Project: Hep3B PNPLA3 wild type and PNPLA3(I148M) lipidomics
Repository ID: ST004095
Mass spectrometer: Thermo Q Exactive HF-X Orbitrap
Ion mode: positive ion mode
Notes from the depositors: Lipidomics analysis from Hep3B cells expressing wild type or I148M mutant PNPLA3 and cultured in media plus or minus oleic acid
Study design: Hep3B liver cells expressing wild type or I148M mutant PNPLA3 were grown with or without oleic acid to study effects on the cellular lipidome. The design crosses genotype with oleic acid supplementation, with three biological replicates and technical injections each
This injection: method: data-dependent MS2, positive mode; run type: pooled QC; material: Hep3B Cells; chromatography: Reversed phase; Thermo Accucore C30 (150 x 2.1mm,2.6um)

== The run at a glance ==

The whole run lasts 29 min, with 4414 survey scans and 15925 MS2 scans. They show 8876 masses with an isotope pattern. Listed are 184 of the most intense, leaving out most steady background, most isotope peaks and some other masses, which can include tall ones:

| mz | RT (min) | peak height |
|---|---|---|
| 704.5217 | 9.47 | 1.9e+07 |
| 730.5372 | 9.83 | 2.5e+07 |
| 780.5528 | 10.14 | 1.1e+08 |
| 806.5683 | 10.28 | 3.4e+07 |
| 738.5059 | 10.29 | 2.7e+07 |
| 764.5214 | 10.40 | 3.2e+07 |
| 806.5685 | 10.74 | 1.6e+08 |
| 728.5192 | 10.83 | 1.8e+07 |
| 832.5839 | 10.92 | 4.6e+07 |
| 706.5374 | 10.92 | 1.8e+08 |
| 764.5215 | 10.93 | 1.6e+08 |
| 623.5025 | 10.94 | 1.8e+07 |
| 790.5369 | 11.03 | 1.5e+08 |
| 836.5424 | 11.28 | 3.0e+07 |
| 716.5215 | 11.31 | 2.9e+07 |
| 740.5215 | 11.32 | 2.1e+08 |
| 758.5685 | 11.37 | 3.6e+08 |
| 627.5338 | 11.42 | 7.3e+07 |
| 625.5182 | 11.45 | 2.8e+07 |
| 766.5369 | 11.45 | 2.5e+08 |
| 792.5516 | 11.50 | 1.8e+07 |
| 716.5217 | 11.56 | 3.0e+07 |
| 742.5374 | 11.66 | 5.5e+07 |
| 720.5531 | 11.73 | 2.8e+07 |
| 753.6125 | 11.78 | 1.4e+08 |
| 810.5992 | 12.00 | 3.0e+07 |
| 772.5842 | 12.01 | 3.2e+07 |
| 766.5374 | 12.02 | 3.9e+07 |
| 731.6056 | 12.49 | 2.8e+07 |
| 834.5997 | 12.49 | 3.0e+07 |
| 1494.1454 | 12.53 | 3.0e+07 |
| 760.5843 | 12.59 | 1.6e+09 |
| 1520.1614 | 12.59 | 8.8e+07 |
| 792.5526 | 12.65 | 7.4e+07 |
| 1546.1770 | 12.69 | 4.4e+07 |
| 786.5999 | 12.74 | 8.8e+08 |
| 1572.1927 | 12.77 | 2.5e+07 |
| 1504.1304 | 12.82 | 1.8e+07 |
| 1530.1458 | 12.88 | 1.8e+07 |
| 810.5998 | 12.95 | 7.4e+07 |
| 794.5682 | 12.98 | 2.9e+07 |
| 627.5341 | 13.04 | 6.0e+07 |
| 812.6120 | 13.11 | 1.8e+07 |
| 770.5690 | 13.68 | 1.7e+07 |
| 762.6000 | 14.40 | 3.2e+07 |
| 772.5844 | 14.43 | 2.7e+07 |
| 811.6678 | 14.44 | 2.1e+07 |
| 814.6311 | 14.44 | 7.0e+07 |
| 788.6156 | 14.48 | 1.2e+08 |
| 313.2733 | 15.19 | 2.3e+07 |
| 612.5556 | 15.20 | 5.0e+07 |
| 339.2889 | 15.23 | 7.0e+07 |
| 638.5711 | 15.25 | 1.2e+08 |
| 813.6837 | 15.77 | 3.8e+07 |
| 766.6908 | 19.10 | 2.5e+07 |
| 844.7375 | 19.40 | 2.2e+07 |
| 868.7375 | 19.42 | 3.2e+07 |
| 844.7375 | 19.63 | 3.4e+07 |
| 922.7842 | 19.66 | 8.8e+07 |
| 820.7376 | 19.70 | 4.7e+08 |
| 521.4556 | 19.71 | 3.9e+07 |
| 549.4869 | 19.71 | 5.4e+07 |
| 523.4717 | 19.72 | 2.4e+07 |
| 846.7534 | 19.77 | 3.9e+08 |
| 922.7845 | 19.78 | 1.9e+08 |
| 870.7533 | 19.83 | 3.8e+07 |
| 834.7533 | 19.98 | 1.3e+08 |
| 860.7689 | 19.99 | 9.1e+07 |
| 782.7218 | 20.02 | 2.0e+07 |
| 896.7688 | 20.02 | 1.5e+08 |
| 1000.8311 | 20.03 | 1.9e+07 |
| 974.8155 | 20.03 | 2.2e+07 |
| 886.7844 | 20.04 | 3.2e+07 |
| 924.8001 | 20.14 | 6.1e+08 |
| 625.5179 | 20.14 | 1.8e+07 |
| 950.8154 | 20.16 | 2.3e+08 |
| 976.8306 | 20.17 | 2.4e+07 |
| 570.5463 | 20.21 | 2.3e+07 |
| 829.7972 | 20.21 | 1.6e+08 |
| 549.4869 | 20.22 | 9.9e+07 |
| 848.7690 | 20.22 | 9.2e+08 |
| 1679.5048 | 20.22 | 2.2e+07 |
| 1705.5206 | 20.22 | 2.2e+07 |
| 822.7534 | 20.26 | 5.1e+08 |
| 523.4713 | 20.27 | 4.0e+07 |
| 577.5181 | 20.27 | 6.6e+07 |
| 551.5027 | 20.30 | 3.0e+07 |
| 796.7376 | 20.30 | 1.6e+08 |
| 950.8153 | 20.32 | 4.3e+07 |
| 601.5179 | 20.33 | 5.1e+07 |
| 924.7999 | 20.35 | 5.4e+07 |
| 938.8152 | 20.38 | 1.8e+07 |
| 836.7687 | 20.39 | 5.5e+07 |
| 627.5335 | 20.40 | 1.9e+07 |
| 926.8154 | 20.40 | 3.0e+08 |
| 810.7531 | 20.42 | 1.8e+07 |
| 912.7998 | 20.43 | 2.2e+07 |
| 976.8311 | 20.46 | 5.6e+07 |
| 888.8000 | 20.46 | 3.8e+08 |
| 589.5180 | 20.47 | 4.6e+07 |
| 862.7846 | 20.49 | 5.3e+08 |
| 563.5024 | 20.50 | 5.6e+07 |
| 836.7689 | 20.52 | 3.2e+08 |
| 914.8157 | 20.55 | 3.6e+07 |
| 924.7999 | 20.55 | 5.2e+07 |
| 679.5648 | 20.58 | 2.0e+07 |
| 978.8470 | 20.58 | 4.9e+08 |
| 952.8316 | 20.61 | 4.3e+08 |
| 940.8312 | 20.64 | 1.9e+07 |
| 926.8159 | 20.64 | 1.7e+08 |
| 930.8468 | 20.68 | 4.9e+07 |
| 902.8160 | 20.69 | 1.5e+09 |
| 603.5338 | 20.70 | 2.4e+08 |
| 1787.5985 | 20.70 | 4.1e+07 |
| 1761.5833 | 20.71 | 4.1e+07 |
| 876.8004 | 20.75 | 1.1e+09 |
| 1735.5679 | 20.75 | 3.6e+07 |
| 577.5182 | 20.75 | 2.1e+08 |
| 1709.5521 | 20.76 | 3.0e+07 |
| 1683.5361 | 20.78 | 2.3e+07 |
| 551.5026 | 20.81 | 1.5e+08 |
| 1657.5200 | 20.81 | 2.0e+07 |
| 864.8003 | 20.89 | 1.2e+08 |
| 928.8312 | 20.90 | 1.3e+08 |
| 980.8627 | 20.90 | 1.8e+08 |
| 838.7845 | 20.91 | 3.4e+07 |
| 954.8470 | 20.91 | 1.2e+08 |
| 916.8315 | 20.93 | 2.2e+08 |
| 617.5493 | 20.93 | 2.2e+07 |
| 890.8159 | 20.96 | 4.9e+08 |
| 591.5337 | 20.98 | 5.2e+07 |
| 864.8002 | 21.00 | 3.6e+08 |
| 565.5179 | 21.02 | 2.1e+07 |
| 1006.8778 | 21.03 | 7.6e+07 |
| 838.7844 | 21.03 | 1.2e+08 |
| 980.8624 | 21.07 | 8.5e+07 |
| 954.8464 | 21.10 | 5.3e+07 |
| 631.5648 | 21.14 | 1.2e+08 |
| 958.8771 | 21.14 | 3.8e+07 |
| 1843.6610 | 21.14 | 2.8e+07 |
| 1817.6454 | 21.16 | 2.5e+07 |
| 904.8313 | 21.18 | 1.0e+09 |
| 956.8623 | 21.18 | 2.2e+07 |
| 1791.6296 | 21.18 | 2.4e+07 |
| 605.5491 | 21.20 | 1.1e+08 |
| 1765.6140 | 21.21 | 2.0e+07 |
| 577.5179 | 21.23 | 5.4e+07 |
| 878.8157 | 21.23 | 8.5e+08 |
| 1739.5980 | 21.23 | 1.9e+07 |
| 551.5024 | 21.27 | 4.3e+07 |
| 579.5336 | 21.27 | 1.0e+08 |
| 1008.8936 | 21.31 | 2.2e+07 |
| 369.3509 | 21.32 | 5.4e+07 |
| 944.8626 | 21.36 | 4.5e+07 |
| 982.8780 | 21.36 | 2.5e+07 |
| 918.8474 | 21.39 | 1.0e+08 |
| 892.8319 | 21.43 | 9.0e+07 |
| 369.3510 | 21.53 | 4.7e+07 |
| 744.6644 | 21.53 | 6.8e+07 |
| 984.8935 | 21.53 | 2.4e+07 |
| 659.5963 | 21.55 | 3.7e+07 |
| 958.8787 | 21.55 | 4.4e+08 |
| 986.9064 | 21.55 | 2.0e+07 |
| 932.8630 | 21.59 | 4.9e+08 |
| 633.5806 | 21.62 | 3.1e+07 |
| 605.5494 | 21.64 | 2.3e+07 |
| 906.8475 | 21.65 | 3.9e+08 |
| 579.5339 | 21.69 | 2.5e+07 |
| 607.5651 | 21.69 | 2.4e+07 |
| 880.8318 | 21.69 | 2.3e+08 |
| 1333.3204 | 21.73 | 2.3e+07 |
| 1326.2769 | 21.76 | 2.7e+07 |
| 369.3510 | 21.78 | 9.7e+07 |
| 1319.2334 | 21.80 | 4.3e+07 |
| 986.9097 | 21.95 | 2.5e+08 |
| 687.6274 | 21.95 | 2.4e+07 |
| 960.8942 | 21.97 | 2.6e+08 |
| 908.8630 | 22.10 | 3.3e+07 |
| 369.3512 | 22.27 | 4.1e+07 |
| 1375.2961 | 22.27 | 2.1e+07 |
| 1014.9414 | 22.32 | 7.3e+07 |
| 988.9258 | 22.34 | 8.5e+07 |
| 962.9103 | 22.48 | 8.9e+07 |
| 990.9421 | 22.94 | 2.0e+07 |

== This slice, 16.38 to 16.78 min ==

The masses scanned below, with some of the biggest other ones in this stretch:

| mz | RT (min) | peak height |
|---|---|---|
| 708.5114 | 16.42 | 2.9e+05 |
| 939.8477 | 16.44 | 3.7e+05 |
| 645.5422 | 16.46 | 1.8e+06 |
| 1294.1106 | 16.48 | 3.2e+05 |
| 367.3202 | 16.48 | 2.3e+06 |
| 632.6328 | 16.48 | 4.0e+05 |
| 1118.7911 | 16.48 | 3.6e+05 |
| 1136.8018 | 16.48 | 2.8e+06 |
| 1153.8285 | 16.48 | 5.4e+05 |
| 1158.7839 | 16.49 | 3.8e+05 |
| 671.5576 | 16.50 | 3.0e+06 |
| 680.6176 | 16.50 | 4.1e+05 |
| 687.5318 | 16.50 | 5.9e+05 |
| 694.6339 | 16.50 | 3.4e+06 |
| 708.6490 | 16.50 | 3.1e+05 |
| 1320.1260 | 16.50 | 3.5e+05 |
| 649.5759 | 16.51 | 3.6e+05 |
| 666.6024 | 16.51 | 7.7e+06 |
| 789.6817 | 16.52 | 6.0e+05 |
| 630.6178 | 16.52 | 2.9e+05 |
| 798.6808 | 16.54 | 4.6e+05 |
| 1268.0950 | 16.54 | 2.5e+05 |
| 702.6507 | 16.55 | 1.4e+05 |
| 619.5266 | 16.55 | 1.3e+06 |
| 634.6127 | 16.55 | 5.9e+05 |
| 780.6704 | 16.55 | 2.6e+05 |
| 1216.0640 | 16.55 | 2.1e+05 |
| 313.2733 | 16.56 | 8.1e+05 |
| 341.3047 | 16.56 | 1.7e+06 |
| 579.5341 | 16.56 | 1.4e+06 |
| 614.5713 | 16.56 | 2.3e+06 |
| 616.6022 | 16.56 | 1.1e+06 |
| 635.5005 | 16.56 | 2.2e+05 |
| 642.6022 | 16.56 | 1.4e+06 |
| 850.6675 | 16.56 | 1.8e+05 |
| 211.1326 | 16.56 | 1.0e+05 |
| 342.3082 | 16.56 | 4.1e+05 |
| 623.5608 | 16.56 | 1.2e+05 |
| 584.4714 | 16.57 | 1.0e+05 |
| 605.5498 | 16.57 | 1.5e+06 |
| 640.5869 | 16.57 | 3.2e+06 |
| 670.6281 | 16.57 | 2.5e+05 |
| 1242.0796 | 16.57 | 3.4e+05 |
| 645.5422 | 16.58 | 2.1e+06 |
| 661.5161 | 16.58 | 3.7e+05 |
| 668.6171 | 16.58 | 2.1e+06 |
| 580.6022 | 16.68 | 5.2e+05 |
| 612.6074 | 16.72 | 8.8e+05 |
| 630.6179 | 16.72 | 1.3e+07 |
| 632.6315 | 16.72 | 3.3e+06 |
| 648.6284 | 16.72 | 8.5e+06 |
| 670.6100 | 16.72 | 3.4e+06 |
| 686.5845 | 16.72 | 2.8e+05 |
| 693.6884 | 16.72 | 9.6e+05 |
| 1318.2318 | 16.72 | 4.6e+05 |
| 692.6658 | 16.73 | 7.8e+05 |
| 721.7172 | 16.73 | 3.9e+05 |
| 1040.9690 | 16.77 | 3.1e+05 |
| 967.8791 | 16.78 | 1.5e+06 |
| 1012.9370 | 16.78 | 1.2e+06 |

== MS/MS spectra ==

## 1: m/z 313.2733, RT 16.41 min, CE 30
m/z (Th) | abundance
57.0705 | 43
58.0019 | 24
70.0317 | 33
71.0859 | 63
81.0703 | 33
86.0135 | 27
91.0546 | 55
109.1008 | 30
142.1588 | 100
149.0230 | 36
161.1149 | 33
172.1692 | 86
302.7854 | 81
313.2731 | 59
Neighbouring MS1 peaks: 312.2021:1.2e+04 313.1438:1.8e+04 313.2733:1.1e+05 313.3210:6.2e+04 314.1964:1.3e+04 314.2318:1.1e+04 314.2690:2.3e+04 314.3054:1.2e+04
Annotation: The ion is C19H37O3+. This scan alone may not settle the call.

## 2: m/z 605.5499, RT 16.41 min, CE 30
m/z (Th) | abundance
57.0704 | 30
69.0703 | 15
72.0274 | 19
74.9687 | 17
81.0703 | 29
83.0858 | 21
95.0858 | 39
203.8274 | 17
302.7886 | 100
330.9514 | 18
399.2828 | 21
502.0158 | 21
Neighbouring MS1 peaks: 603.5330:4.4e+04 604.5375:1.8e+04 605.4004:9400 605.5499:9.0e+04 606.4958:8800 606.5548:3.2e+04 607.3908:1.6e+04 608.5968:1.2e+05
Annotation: The ion is C39H73O4+. This scan alone may not settle the call. Much of the strong signal is not assigned to this ion.

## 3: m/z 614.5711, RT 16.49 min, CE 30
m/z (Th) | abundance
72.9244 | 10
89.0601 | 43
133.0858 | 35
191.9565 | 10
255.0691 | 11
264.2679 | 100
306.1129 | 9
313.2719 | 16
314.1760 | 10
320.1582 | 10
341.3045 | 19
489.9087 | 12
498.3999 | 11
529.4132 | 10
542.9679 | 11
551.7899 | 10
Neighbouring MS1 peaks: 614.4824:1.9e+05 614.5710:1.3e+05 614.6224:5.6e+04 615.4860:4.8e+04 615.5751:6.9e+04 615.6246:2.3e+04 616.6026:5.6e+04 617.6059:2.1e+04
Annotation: Ion formula probably C37H76NO5+. The spectrum may be mixed.

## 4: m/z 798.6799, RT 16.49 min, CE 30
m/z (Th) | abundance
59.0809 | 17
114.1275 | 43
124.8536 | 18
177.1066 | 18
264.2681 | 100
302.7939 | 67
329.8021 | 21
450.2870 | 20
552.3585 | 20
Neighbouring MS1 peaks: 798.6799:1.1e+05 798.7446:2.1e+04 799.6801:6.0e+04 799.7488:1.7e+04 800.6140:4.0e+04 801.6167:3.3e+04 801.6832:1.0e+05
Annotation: HexCer 18:1;O2/23:0, C47H91NO8, [M+H]+; hexosylceramide by its class-specific fragments.
Assigned peaks:
- 114.1275 = C7H16N+

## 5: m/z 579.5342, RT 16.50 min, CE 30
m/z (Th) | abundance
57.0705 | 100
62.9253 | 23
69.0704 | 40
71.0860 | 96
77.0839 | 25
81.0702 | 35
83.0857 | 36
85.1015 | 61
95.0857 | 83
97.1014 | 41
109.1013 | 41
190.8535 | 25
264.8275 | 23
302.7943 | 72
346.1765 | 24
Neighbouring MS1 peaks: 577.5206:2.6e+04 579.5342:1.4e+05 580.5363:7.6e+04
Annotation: Likely formula C37H72O5 ([M+H-H2O]+, ion C37H71O4+).
Assigned peaks:
- 109.1013 = C8H13+
- 97.1014 = C7H13+
- 95.0857 = C7H11+
- 85.1015 = C6H13+
- 83.0857 = C6H11+
- 81.0702 = C6H9+
- 71.0860 = C5H11+
- 69.0704 = C5H9+
- 57.0705 = C4H9+

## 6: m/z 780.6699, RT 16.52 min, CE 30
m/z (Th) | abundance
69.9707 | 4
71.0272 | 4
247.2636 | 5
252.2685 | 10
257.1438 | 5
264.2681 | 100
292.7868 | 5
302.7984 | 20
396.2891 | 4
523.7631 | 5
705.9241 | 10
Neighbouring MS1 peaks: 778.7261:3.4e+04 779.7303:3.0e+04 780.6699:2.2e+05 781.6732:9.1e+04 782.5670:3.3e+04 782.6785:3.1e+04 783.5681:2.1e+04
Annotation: Ion formula probably C47H90NO7+.

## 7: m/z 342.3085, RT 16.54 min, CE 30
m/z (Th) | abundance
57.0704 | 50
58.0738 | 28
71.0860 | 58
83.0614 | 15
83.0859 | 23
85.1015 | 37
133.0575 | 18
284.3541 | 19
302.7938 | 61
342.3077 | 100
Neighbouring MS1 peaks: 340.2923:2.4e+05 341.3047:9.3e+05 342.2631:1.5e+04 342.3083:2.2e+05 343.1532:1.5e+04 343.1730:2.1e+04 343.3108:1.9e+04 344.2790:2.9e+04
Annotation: Unknown.

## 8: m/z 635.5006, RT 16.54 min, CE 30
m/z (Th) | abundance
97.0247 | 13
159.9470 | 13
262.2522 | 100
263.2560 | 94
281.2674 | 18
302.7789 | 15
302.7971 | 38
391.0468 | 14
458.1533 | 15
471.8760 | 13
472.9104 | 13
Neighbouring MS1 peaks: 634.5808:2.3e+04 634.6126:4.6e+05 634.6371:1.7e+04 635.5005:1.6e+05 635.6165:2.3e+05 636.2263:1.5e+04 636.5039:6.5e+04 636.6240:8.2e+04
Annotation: Elutes with scan 3, and together they fit one molecule, C37H72O5, as [M+NH4]+ there and [M+K]+ here. That would make the ion C37H72KO5+.

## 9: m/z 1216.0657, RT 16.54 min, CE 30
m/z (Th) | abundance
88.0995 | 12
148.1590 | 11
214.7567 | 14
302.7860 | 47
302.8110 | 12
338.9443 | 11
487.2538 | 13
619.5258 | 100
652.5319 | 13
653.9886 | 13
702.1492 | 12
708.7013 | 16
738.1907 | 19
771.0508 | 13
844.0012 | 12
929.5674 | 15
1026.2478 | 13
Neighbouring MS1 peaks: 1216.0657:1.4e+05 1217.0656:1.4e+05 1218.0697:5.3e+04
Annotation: Comes out with scan 3, and together they fit one molecule, C37H72O5, as [M+NH4]+ there and [2M+Na]+ here. That would make the ion C74H144NaO10+.

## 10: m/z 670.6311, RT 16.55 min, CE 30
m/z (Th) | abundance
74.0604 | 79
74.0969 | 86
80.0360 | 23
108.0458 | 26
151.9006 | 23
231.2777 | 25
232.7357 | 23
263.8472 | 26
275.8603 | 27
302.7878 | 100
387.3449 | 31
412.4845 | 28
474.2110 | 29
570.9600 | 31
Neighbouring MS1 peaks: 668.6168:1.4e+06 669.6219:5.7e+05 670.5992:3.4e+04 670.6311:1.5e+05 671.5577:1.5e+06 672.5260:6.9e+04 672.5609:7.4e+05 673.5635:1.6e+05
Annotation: No confident match or formula.

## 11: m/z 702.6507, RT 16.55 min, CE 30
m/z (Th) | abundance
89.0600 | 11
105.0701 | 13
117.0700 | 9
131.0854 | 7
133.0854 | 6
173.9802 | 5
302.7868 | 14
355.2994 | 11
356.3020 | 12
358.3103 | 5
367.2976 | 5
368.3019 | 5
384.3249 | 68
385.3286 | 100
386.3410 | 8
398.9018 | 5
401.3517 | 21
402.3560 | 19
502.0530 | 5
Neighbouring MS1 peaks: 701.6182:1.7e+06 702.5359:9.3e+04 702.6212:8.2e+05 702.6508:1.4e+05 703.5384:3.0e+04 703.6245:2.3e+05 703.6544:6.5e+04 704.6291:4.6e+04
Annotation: Unknown. The spectrum may be mixed.

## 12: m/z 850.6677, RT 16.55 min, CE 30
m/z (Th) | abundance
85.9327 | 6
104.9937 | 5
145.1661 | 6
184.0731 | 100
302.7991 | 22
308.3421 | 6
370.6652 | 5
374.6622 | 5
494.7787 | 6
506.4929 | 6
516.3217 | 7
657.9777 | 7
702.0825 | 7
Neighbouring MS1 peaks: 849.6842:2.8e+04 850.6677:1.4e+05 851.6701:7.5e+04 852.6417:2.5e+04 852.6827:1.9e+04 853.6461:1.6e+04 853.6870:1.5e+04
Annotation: [M+H]+ of PC O-42:5, C50H92NO7P (rule-based lipid annotation).
Assigned peaks:
- 506.4929 = C33H64NO2+
- 184.0731 = C5H15NO4P+

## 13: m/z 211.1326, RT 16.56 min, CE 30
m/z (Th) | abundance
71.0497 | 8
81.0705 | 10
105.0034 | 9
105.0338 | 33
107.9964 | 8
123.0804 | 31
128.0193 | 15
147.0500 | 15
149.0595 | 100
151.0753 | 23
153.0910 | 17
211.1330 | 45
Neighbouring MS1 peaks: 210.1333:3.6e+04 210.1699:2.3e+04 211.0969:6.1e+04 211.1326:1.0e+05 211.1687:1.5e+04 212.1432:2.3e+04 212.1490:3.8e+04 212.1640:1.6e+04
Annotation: Likely formula C12H18O3 ([M+H]+, ion C12H19O3+).
Assigned peaks:
- 211.1330 = precursor
- 153.0910 = C9H13O2+ loss of C3H6O
- 151.0753 = C9H11O2+ loss of C3H8O
- 149.0595 = C9H9O2+
- 123.0804 = C8H11O+ loss of C4H8O2
- 105.0338 = C7H5O+
- 81.0705 = C6H9+
- 71.0497 = C4H7O+

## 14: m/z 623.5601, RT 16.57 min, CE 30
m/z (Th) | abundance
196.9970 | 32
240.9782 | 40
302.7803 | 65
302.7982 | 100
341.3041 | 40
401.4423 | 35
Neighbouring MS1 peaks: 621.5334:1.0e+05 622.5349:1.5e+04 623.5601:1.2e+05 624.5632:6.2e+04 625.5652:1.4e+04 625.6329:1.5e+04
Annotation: Ion formula probably C39H75O5+. Much of the strong signal is not assigned to this ion.

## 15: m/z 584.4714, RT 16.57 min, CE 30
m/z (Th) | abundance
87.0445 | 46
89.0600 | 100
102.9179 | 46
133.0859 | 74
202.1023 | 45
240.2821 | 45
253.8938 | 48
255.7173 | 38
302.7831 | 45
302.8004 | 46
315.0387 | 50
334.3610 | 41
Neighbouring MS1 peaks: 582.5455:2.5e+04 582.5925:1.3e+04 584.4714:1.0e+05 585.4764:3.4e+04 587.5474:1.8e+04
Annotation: Ion formula probably C30H66NO9+. This scan alone may not settle the call.

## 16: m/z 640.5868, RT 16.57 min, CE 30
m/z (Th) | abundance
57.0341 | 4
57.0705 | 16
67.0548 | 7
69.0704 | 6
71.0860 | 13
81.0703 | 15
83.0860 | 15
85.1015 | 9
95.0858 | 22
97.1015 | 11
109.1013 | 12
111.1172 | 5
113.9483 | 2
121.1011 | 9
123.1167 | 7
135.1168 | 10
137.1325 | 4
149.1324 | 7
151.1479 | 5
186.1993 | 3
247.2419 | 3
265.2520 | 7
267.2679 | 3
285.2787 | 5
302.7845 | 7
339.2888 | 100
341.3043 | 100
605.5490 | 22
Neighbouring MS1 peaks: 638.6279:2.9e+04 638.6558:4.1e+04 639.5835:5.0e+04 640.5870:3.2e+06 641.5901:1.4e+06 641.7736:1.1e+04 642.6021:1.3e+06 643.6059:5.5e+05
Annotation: diacylglycerol; DG 18:0_18:1; C39H74O5; [M+NH4]+. Chain lengths come from the fragments; sn-positions and double-bond positions are open.
Assigned peaks:
- 285.2787 = C18H37O2+
- 151.1479 = C11H19+
- 149.1324 = C11H17+
- 135.1168 = C10H15+
- 123.1167 = C9H15+
- 121.1011 = C9H13+
- 111.1172 = C8H15+
- 109.1013 = C8H13+
- 97.1015 = C7H13+
- 95.0858 = C7H11+
- 85.1015 = C6H13+
- 83.0860 = C6H11+
- 81.0703 = C6H9+
- 71.0860 = C5H11+
- 69.0704 = C5H9+
- 67.0548 = C5H7+
- 57.0705 = C4H9+

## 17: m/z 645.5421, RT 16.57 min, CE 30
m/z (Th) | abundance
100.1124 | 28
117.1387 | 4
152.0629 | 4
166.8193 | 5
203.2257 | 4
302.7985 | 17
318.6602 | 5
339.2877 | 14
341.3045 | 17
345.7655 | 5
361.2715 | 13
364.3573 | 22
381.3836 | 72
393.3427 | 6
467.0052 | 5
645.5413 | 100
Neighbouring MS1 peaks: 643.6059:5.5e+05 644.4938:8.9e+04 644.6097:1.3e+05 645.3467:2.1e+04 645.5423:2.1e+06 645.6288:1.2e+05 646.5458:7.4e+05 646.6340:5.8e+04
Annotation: Elutes with scan 16, and the two masses fit one molecule, C39H74O5, as [M+NH4]+ there and [M+Na]+ here. That would make the ion C39H74NaO5+.

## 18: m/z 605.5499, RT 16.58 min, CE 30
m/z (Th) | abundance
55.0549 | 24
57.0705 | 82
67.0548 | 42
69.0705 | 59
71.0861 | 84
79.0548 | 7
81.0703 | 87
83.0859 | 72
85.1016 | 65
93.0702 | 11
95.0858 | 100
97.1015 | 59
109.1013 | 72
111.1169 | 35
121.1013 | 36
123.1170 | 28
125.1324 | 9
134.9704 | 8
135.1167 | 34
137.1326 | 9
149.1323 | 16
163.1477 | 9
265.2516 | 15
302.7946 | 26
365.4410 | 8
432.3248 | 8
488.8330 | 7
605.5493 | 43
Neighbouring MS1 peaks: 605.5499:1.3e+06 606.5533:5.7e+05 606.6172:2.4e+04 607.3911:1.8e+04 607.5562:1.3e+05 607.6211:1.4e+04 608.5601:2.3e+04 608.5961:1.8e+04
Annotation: The ion is C39H73O4+. Class: Glycerolipids.
Assigned peaks:
- 605.5493 = precursor
- 163.1477 = C12H19+
- 149.1323 = C11H17+
- 137.1326 = C10H17+
- 135.1167 = C10H15+
- 125.1324 = C9H17+
- 123.1170 = C9H15+
- 121.1013 = C9H13+
- 111.1169 = C8H15+
- 109.1013 = C8H13+
- 97.1015 = C7H13+
- 95.0858 = C7H11+
- 93.0702 = C7H9+
- 85.1016 = C6H13+
- 83.0859 = C6H11+
- 81.0703 = C6H9+
- 79.0548 = C6H7+
- 71.0861 = C5H11+
- 69.0705 = C5H9+
- 67.0548 = C5H7+
- 57.0705 = C4H9+
- 55.0549 = C4H7+

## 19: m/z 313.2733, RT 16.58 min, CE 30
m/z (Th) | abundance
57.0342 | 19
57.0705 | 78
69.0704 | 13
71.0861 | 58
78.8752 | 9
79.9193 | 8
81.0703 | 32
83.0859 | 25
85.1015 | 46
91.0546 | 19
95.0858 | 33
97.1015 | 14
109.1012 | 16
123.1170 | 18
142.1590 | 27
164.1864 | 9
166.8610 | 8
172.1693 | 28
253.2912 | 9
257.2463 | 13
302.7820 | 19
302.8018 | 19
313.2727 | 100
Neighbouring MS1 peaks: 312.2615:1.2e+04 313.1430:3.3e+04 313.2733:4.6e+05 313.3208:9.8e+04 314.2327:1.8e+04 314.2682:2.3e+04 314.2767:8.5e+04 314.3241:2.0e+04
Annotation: The ion is C19H37O3+. Class: Glycerolipids.
Assigned peaks:
- 313.2727 = precursor
- 123.1170 = C9H15+
- 109.1012 = C8H13+
- 97.1015 = C7H13+
- 95.0858 = C7H11+
- 91.0546 = C7H7+
- 85.1015 = C6H13+
- 83.0859 = C6H11+
- 81.0703 = C6H9+
- 71.0861 = C5H11+
- 69.0704 = C5H9+
- 57.0705 = C4H9+
- 57.0342 = C3H5O+

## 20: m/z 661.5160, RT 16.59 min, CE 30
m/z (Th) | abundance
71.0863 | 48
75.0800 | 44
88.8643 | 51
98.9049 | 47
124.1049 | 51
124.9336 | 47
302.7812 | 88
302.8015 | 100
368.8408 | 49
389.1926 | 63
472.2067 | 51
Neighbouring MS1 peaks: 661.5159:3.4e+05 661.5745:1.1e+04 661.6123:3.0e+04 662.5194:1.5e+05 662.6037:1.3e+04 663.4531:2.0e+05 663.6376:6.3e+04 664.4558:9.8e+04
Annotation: Appears at about the same time as scan 16, and the two masses fit one molecule, C39H74O5, as [M+NH4]+ there and [M+K]+ here. That would make the ion C39H74KO5+.

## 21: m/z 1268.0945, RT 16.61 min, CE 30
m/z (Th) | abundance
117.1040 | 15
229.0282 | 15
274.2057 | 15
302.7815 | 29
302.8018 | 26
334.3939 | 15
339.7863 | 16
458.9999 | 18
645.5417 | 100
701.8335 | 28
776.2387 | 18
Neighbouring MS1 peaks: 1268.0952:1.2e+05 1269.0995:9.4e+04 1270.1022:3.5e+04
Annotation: Comes out with scan 14, and together they fit one molecule, C39H74O5, as [M+H]+ there and [2M+Na]+ here. The ion is then C78H148NaO10+.

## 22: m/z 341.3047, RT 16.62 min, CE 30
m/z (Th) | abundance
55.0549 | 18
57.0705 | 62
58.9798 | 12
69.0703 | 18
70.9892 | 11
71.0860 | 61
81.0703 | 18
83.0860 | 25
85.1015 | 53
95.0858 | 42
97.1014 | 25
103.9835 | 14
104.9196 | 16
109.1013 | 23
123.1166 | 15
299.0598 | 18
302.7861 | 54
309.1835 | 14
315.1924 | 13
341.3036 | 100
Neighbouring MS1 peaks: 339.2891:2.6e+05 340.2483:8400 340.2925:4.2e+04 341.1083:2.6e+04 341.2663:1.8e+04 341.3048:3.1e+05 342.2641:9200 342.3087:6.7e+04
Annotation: No annotation.

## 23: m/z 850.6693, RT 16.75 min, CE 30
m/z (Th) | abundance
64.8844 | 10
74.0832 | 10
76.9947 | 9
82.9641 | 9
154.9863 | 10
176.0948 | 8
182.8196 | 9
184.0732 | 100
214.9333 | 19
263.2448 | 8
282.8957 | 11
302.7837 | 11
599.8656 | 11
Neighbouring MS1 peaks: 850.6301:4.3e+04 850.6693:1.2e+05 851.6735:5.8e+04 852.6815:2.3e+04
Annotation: ether phosphatidylcholine; PC O-42:5; C50H92NO7P; [M+H]+.
Assigned peaks:
- 184.0732 = C5H15NO4P+

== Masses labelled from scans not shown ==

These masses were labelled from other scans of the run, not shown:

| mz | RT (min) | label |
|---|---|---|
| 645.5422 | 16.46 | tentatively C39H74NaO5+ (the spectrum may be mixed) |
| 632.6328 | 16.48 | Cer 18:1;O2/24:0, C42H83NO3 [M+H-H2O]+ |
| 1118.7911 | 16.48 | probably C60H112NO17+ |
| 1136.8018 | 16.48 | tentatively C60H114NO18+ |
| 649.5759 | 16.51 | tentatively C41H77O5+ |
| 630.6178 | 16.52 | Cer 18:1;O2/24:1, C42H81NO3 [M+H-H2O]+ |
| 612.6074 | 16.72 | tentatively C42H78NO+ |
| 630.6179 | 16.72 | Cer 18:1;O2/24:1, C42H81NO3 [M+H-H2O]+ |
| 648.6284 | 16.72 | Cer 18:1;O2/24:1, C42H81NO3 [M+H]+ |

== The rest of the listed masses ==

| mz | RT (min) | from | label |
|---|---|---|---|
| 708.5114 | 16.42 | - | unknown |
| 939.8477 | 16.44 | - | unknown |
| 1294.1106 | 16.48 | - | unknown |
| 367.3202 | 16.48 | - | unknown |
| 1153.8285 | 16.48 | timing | probably [M+NH4]+ of the molecule that gives 1136.8018 (tentatively C60H113NO18) |
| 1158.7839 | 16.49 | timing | probably [M+Na]+ of the molecule that gives 1136.8018 (tentatively C60H113NO18) |
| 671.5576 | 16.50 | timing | probably [M+Na]+ of the molecule that gives 649.5759 (tentatively C41H76O5) |
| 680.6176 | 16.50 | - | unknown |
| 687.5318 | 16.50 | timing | probably [M+K]+ of the molecule that gives 649.5759 (tentatively C41H76O5) |
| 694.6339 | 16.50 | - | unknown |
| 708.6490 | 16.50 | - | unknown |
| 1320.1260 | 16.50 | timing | probably [2M+Na]+ of the molecule that gives 649.5759 (tentatively C41H76O5) |
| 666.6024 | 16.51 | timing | probably [M+NH4]+ of the molecule that gives 649.5759 (tentatively C41H76O5) |
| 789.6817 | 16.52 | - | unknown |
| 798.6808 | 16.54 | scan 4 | HexCer 18:1;O2/23:0, C47H91NO8 [M+H]+ |
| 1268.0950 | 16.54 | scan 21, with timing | probably [2M+Na]+ of the molecule that gives 623.5608 (tentatively C39H74O5) |
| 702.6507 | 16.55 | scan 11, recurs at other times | unknown (perhaps background, or a peak's tail) |
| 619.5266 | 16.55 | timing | probably [M+Na]+ of the molecule that gives 614.5713 (tentatively C37H72O5) |
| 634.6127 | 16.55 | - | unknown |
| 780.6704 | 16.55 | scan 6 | tentatively C47H90NO7+ |
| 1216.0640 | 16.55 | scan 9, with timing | probably [2M+Na]+ of the molecule that gives 614.5713 (tentatively C37H72O5) |
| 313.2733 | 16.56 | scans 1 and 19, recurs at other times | probably C19H37O3+ (perhaps background, or a peak's tail) |
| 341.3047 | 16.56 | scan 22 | unknown |
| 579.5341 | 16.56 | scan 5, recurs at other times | probably C37H72O5 [M+H-H2O]+ (perhaps background, or a peak's tail) |
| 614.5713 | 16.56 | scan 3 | tentatively C37H76NO5+ (the spectrum may be mixed), which with 619.5266, 635.5005 and 1216.0640 fits [M+NH4]+ of C37H72O5 |
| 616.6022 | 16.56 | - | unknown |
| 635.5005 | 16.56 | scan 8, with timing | probably [M+K]+ of the molecule that gives 614.5713 (tentatively C37H72O5) |
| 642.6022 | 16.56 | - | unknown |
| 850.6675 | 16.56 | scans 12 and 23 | PC O-42:5, C50H92NO7P [M+H]+ |
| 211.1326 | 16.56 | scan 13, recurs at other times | probably C12H18O3 [M+H]+ (perhaps background, or a peak's tail) |
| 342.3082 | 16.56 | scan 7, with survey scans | probably an isotope peak of 341.3047 |
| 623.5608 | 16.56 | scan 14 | tentatively C39H75O5+ (the spectrum may be mixed), which with 1268.0950 fits [M+H]+ of C39H74O5 |
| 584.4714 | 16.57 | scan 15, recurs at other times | tentatively C30H66NO9+ (perhaps background, or a peak's tail) |
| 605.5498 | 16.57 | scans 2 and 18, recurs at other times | probably C39H73O4+ (the spectrum may be mixed) (perhaps background, or a peak's tail) |
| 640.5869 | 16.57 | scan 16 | DG 18:0_18:1, C39H74O5 [M+NH4]+ |
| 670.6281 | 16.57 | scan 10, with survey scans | probably an isotope peak of 668.6171 |
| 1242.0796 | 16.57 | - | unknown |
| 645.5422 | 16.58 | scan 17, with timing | probably [M+Na]+ of the molecule that gives 640.5869 (DG 18:0_18:1) |
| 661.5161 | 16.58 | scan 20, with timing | probably [M+K]+ of the molecule that gives 640.5869 (DG 18:0_18:1) |
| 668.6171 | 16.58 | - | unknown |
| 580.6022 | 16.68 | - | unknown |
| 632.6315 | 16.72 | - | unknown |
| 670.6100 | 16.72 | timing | probably [M+Na]+ of the molecule that gives 648.6284 (Cer 18:1;O2/24:1) |
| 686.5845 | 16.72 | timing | probably [M+K]+ of the molecule that gives 648.6284 (Cer 18:1;O2/24:1) |
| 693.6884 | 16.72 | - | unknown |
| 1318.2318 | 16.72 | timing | probably [2M+Na]+ of the molecule that gives 648.6284 (Cer 18:1;O2/24:1) |
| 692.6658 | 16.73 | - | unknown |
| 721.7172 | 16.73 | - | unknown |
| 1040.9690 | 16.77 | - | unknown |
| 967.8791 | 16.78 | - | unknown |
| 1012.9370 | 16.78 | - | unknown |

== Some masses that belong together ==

- At 16.48 min, 3 masses probably come from one molecule, C60H113NO18: 1136.8018 [M+H]+, 1158.7839 [M+Na]+ and 1153.8285 [M+NH4]+.
- At 16.51 min, 5 masses probably come from one molecule, C41H76O5: 649.5759 [M+H]+, 671.5576 [M+Na]+, 666.6024 [M+NH4]+, 687.5318 [M+K]+ and 1320.1260 [2M+Na]+.
- At 16.56 min, 4 masses probably come from one molecule, C37H72O5: 614.5713 [M+NH4]+, 619.5266 [M+Na]+, 635.5005 [M+K]+ and 1216.0640 [2M+Na]+.
- At 16.56 min, 2 masses probably come from one molecule, C39H74O5: 623.5608 [M+H]+ and 1268.0950 [2M+Na]+.
- At 16.57 min, 3 masses probably come from one molecule, DG 18:0_18:1 (C39H74O5): 640.5869 [M+NH4]+, 645.5422 [M+Na]+ and 661.5161 [M+K]+.
- At 16.72 min, 4 masses probably come from one molecule, Cer 18:1;O2/24:1 (C42H81NO3): 648.6284 [M+H]+, 670.6100 [M+Na]+, 686.5845 [M+K]+ and 1318.2318 [2M+Na]+.